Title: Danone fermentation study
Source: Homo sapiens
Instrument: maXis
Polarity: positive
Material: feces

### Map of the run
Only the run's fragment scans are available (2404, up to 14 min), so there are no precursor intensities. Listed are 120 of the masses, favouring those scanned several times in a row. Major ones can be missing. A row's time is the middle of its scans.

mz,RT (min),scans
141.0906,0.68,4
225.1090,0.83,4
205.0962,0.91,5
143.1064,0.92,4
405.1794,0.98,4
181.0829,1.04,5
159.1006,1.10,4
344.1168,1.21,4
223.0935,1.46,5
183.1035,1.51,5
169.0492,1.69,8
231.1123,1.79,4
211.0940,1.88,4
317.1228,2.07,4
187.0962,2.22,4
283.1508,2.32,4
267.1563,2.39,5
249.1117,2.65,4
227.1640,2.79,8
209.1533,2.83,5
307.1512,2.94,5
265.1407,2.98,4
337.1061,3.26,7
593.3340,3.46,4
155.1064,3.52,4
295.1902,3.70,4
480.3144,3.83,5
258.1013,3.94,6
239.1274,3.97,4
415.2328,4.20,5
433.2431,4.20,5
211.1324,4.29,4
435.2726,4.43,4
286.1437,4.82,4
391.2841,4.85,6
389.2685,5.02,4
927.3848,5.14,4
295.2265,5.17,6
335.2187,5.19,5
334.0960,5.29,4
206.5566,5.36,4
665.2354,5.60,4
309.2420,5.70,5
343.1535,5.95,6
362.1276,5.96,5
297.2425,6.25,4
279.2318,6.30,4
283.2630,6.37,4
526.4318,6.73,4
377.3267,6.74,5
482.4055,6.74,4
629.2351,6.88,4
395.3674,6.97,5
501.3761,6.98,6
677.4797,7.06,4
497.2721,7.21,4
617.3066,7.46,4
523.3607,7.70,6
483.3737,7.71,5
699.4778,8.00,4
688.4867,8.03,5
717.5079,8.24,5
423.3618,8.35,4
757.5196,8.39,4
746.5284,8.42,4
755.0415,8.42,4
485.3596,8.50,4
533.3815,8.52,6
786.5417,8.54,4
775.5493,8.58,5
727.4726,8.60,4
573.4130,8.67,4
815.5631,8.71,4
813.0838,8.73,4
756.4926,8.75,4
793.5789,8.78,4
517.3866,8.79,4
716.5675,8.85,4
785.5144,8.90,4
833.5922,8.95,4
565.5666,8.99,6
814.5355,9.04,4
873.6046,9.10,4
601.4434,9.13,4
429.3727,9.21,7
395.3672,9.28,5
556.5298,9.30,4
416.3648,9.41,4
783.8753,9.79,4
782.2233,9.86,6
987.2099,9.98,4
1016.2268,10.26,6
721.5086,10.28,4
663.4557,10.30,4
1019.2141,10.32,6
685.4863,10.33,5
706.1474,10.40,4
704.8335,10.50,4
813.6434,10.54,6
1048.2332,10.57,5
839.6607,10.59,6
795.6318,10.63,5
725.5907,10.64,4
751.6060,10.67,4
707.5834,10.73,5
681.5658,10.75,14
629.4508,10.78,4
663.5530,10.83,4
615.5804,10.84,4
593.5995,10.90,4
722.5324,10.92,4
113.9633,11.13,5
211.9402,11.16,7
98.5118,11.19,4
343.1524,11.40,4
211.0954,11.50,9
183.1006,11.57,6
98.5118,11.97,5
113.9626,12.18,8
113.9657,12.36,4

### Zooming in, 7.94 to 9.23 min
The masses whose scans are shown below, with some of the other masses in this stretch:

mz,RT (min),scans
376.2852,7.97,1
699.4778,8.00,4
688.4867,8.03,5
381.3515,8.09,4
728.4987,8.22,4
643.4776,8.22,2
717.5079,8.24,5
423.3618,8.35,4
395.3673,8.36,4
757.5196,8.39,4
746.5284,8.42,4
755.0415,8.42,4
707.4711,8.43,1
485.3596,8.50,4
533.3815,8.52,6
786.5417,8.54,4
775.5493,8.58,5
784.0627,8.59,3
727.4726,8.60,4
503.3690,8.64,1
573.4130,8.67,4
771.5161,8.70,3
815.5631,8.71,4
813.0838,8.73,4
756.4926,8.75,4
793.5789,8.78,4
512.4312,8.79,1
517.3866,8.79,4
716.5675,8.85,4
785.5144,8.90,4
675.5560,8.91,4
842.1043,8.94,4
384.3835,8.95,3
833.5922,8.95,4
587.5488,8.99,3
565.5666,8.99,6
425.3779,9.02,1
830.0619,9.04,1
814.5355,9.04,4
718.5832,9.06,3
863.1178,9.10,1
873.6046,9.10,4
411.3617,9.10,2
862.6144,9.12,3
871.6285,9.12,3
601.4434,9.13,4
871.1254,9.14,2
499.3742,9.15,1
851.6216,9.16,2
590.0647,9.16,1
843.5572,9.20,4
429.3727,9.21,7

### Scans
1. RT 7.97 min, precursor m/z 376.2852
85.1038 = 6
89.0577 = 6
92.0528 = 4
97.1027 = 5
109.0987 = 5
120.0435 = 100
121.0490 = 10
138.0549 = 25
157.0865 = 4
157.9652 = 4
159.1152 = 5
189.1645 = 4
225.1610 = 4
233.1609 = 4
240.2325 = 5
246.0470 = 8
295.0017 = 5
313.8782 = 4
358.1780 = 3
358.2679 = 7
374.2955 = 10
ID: The ion is C23H38NO3+. Estimated probability 0.95.
Ranked candidates for C23H37NO3 [M+H]+: 2-hexadecanoylaminobenzoic acid, CCCCCCCCCCCCCCCC(=O)Nc1ccccc1C(=O)O (0.16); ethyl 4-(tetradecanoylamino)benzoate, CCCCCCCCCCCCCC(=O)Nc1ccc(C(=O)OCC)cc1 (0.03); hexadecanoyl 2-aminobenzoate, CCCCCCCCCCCCCCCC(=O)OC(=O)c1ccccc1N (0.03); something else (0.78)
Assigned peaks: 120.0435 = C7H6NO+; 138.0549 = C7H8NO2+; 240.2325 = C15H30NO+ (C8H8O2 lost)

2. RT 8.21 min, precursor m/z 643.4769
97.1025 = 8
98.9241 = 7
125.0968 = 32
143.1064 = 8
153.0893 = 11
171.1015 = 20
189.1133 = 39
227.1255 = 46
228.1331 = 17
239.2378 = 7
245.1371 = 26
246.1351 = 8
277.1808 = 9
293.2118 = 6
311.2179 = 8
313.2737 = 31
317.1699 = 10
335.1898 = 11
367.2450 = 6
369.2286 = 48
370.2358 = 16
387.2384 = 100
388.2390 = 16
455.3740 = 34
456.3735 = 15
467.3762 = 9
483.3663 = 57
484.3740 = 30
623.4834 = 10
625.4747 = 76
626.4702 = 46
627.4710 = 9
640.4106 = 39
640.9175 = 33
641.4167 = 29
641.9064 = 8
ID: Ion formula probably C36H67O9+.
Assigned peaks: 125.0968 = C8H13O+; 143.1064 = C8H15O2+; 171.1015 = C9H15O3+; 245.1371 = C12H21O5+; 293.2118 = C18H29O3+; 313.2737 = C19H37O3+; 367.2450 = C21H35O5+; 370.2358 = C20H34O6+•; 387.2384 = C20H35O7+; 455.3740 = C27H51O5+ (C9H16O4 lost); 483.3663 = C28H51O6+ (C8H16O3 lost); 626.4702 = C36H66O8+•

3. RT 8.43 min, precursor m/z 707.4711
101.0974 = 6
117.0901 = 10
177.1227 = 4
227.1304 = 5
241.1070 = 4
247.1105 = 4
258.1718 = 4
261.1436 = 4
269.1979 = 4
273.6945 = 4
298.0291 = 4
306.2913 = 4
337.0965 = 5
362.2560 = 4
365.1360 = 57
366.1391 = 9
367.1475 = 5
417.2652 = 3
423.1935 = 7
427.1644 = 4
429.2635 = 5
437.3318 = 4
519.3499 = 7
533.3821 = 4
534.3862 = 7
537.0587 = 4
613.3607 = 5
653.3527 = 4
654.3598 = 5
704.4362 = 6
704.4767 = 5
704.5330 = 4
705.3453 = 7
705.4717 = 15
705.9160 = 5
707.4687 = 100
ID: Tentatively Nigericin, COC1CC(CC2CCC(C)C(C(C)C(=O)O)O2)OC2(OC(C)(C3CCC(C)(C4OC(C5OC(O)(CO)C(C)CC5C)CC4C)O3)CC2C)C1C or a related isomer (C40H68O11, [M+H-H2O]+). Estimated probability 0.56.
Ranked candidates for C40H68O11 [M+H-H2O]+: Nigericin, COC1CC(CC2CCC(C)C(C(C)C(=O)O)O2)OC2(OC(C)(C3CCC(C)(C4OC(C5OC(O)(CO)C(C)CC5C)CC4C)O3)CC2C)C1C (0.22); something else (0.78)
Assigned peaks: 117.0901 = C6H13O2+; 241.1070 = C12H17O5+; 247.1105 = C18H15O+; 365.1360 = C22H21O5+; 429.2635 = C26H37O5+; 519.3499 = C27H51O9+ (C13H16O lost); 533.3821 = C32H53O6+ (C8H14O4 lost); 707.4687 = C40H67O10+ (precursor)

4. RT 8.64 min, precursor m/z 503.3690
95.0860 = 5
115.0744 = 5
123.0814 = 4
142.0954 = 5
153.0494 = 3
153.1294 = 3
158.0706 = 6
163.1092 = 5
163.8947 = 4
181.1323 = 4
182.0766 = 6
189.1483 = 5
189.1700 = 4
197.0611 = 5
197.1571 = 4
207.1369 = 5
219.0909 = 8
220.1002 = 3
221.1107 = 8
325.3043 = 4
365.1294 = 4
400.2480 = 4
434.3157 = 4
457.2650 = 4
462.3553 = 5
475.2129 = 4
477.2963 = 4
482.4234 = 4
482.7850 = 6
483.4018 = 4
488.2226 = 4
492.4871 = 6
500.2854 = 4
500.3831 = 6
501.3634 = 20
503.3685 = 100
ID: Low-mass fragments fit 158.0706 C9H8N3+, 95.0860 C7H11+.

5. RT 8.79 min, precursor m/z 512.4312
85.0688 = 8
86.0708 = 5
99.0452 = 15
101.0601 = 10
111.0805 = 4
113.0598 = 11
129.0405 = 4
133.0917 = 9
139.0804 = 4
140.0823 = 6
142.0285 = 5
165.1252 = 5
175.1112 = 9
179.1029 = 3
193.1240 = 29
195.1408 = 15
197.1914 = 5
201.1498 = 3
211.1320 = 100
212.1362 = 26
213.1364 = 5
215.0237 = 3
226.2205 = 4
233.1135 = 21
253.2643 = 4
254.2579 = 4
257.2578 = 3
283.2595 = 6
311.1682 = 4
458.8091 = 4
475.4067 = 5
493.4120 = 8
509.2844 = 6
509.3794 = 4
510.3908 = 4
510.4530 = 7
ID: Likely formula C30H54O5 ([M+NH4]+, ion C30H58NO5+). This ion alone may not settle the call. Estimated probability 0.82.
Assigned peaks: 101.0601 = C5H9O2+; 113.0598 = C6H9O2+; 175.1112 = C12H15O+; 211.1320 = C12H19O3+

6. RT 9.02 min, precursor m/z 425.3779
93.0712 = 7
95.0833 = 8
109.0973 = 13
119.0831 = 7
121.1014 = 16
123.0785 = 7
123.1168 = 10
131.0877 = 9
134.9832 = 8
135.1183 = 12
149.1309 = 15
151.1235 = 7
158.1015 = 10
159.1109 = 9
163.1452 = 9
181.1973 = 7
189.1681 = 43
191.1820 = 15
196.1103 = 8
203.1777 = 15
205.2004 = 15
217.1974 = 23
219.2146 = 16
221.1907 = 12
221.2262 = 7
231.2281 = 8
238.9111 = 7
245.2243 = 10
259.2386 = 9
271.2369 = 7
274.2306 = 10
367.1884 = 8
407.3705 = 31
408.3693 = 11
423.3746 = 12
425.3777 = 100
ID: The ion is C30H49O+.

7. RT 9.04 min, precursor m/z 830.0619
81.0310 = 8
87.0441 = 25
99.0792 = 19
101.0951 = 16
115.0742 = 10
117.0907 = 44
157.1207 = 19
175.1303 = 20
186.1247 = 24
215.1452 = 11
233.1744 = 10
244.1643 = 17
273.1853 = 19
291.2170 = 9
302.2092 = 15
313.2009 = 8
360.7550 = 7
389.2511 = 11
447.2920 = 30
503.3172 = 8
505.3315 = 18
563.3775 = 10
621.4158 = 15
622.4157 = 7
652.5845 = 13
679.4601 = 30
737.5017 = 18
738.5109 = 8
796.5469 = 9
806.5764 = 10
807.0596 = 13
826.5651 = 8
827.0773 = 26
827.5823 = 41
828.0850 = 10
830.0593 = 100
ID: Low-mass fragments fit 87.0441 C4H7O2+.

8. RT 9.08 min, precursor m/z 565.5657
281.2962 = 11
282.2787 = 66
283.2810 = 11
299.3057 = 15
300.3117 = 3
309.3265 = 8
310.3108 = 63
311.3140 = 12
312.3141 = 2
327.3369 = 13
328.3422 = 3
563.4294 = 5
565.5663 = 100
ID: Likely N-[2-(hexadecanoylamino)ethyl]octadecanamide, CCCCCCCCCCCCCCCCCC(=O)NCCNC(=O)CCCCCCCCCCCCCCC or a close isomer (C36H72N2O2, [M+H]+). Estimated probability 0.73. Class: Fatty Acyls.
Assigned peaks: 282.2787 = C18H36NO+; 299.3057 = C18H39N2O+; 309.3265 = C20H41N2+; 310.3108 = C20H40NO+; 327.3369 = C20H43N2O+; 565.5663 = C36H73N2O2+ (precursor)

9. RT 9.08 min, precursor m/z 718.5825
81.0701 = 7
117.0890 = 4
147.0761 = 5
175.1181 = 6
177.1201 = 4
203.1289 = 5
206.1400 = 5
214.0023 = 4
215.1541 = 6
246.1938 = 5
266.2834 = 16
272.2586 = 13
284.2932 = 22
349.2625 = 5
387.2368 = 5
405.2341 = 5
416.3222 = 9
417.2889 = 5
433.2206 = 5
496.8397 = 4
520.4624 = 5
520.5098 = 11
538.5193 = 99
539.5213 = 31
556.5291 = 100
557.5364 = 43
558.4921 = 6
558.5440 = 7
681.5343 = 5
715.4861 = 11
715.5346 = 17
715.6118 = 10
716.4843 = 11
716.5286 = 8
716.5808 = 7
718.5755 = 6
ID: A weak lead: HexCer 34:0;O3, C40H79NO9, [M+H]+. Estimated probability 0.54.
Assigned peaks: 81.0701 = C6H9+; 266.2834 = C18H36N+; 272.2586 = C16H34NO2+; 284.2932 = C18H38NO+; 387.2368 = C20H35O7+; 520.5098 = C34H66NO2+ (C6H14O7 lost); 538.5193 = C34H68NO3+ (C6H12O6 lost); 556.5291 = C34H70NO4+ (C6H10O5 lost); 558.5440 = C34H72NO4+ (C6H8O5 lost); 718.5755 = C40H80NO9+ (precursor)

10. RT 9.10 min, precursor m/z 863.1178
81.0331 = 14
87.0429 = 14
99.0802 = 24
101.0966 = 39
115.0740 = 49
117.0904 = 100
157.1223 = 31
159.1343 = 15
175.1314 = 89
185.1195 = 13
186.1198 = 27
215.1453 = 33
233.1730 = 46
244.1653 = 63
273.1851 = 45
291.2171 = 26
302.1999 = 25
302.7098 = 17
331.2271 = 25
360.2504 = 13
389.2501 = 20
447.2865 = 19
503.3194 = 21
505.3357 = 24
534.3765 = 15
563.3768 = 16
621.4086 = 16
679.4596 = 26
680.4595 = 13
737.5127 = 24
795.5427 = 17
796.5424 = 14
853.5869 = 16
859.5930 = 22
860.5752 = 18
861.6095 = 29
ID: Low-mass fragments fit 157.1223 C9H17O2+, 101.0966 C6H13O+, 87.0429 C4H7O2+.

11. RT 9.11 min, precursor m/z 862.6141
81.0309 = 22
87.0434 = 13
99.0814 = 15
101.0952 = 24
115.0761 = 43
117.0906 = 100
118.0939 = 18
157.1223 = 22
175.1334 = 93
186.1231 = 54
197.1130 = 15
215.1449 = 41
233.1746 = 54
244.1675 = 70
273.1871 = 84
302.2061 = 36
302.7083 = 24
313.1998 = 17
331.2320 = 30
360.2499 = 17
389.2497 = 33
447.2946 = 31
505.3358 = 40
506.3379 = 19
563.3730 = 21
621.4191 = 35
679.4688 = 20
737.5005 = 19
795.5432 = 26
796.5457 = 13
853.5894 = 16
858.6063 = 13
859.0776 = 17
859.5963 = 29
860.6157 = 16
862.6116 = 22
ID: Low-mass fragments fit 157.1223 C9H17O2+, 87.0434 C4H7O2+.

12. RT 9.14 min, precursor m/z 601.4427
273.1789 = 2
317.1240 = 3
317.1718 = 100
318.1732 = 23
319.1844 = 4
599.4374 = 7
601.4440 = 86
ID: Ion formula probably C37H61O6+. A better scan would help confirm this.

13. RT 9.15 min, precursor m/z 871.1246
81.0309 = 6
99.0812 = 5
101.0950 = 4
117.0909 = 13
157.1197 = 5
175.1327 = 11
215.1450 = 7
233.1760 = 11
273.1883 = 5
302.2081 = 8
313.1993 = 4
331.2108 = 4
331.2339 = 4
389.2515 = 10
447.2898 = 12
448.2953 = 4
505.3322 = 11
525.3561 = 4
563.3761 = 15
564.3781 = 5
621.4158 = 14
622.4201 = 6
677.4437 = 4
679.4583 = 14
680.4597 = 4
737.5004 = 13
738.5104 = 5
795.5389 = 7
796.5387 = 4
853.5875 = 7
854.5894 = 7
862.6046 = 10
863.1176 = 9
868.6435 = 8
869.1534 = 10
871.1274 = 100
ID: Low-mass fragments fit 117.0909 C6H13O2+.

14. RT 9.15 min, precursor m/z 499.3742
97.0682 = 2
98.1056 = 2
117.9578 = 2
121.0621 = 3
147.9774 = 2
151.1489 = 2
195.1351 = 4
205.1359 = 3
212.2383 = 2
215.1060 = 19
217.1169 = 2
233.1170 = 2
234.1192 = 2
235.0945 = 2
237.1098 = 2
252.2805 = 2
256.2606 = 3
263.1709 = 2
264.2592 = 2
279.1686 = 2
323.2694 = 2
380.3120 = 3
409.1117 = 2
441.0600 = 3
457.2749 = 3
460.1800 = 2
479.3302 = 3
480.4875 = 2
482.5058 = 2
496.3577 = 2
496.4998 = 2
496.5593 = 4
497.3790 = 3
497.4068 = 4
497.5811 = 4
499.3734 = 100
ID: Ion formula probably C30H52NaO4+. A better scan would help confirm this.

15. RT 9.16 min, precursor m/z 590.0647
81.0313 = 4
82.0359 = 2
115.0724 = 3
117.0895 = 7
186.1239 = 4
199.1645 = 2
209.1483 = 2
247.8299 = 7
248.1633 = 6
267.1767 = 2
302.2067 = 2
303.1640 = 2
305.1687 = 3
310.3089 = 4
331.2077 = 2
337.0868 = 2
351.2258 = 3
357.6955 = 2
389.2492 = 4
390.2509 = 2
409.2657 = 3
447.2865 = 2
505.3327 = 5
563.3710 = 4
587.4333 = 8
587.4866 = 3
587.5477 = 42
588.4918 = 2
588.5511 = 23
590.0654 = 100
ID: Likely inorganic or metal-containing ion. A better scan would help confirm this. Estimated probability 0.78.

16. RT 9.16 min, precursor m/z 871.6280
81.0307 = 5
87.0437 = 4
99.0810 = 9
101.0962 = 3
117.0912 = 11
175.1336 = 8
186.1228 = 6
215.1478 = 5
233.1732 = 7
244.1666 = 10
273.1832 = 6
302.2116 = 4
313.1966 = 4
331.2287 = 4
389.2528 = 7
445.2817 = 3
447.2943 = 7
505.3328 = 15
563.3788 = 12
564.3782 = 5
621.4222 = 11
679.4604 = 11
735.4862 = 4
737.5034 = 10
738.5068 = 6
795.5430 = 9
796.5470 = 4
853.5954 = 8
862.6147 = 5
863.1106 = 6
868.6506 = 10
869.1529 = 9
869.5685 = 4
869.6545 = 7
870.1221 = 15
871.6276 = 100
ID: Low-mass fragments fit 117.0912 C6H13O2+, 101.0962 C6H13O+, 99.0810 C6H11O+, 87.0437 C4H7O2+.

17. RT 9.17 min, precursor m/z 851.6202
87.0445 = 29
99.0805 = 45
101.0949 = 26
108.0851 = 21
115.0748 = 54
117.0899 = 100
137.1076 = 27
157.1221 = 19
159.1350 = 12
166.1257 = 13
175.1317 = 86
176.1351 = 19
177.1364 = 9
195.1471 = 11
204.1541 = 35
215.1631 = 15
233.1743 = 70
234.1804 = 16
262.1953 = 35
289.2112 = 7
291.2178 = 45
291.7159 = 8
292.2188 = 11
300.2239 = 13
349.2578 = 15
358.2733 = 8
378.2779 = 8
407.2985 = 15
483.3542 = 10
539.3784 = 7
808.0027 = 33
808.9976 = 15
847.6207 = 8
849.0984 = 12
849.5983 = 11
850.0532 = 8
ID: Low-mass fragments fit 157.1221 C9H17O2+, 137.1076 C8H13N2+, 99.0805 C6H11O+, 87.0445 C4H7O2+.

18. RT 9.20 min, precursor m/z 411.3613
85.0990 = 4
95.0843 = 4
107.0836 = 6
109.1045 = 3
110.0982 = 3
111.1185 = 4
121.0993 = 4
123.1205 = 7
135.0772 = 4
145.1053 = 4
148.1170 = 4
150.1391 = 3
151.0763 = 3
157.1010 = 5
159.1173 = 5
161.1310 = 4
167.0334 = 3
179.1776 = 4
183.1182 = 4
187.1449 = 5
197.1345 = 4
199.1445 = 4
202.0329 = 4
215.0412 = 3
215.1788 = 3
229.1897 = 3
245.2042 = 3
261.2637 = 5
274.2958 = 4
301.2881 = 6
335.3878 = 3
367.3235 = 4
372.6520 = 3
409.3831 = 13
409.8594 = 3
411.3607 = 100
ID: The ion is C29H47O+. A better scan would help confirm this.

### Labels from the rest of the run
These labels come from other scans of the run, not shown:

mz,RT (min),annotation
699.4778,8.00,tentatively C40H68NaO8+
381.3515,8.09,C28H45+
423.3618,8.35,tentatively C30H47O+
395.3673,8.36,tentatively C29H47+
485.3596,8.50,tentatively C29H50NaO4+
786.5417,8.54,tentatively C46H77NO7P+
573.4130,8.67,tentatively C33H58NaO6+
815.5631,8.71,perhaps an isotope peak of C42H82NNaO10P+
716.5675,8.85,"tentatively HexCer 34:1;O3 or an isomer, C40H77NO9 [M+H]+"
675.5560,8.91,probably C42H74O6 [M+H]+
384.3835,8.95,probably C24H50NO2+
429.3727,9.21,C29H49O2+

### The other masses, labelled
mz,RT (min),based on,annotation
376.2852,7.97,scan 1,C23H38NO3+
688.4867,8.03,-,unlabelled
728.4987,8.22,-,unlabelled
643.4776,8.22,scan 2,tentatively C36H67O9+
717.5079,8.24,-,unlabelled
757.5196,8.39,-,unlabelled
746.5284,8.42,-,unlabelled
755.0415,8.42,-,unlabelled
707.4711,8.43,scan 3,"tentatively Nigericin or an isomer, C40H68O11 [M+H-H2O]+"
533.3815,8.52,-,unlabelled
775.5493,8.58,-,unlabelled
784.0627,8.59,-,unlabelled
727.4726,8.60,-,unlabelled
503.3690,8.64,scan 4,unlabelled
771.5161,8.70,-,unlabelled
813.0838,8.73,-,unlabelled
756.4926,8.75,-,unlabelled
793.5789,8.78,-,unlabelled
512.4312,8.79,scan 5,probably C30H54O5 [M+NH4]+
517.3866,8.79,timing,probably [M+Na]+ of the molecule that gives 512.4312 (C30H54O5)
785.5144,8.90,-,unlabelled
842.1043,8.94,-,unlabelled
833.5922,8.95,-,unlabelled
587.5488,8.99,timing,"probably [M+Na]+ of the molecule that gives 565.5666 (likely N-[2-(hexadecanoylamino)ethyl]octadecanamide or an isomer), usually a lab contaminant"
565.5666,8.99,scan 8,"likely N-[2-(hexadecanoylamino)ethyl]octadecanamide or an isomer, C36H72N2O2 [M+H]+, usually a lab contaminant"
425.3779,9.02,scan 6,probably C30H49O+
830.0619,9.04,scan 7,unlabelled
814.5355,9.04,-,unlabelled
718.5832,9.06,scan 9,"tentatively HexCer 34:0;O3, C40H79NO9 [M+H]+"
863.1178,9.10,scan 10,unlabelled
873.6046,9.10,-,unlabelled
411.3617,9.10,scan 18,probably C29H47O+
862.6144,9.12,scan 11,unlabelled
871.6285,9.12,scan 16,unlabelled
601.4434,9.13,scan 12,tentatively C37H61O6+
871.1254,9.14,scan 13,unlabelled
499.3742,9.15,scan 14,tentatively C30H52NaO4+
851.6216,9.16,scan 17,unlabelled
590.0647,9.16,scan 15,probably an inorganic or metal-containing ion
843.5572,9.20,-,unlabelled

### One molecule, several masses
- At 8.79 min, 2 masses probably come from one molecule, C30H54O5: 512.4312 [M+NH4]+ and 517.3866 [M+Na]+.
- At 8.99 min, 2 masses probably come from one molecule, likely N-[2-(hexadecanoylamino)ethyl]octadecanamide or an isomer (C36H72N2O2), usually a lab contaminant: 565.5666 [M+H]+ and 587.5488 [M+Na]+.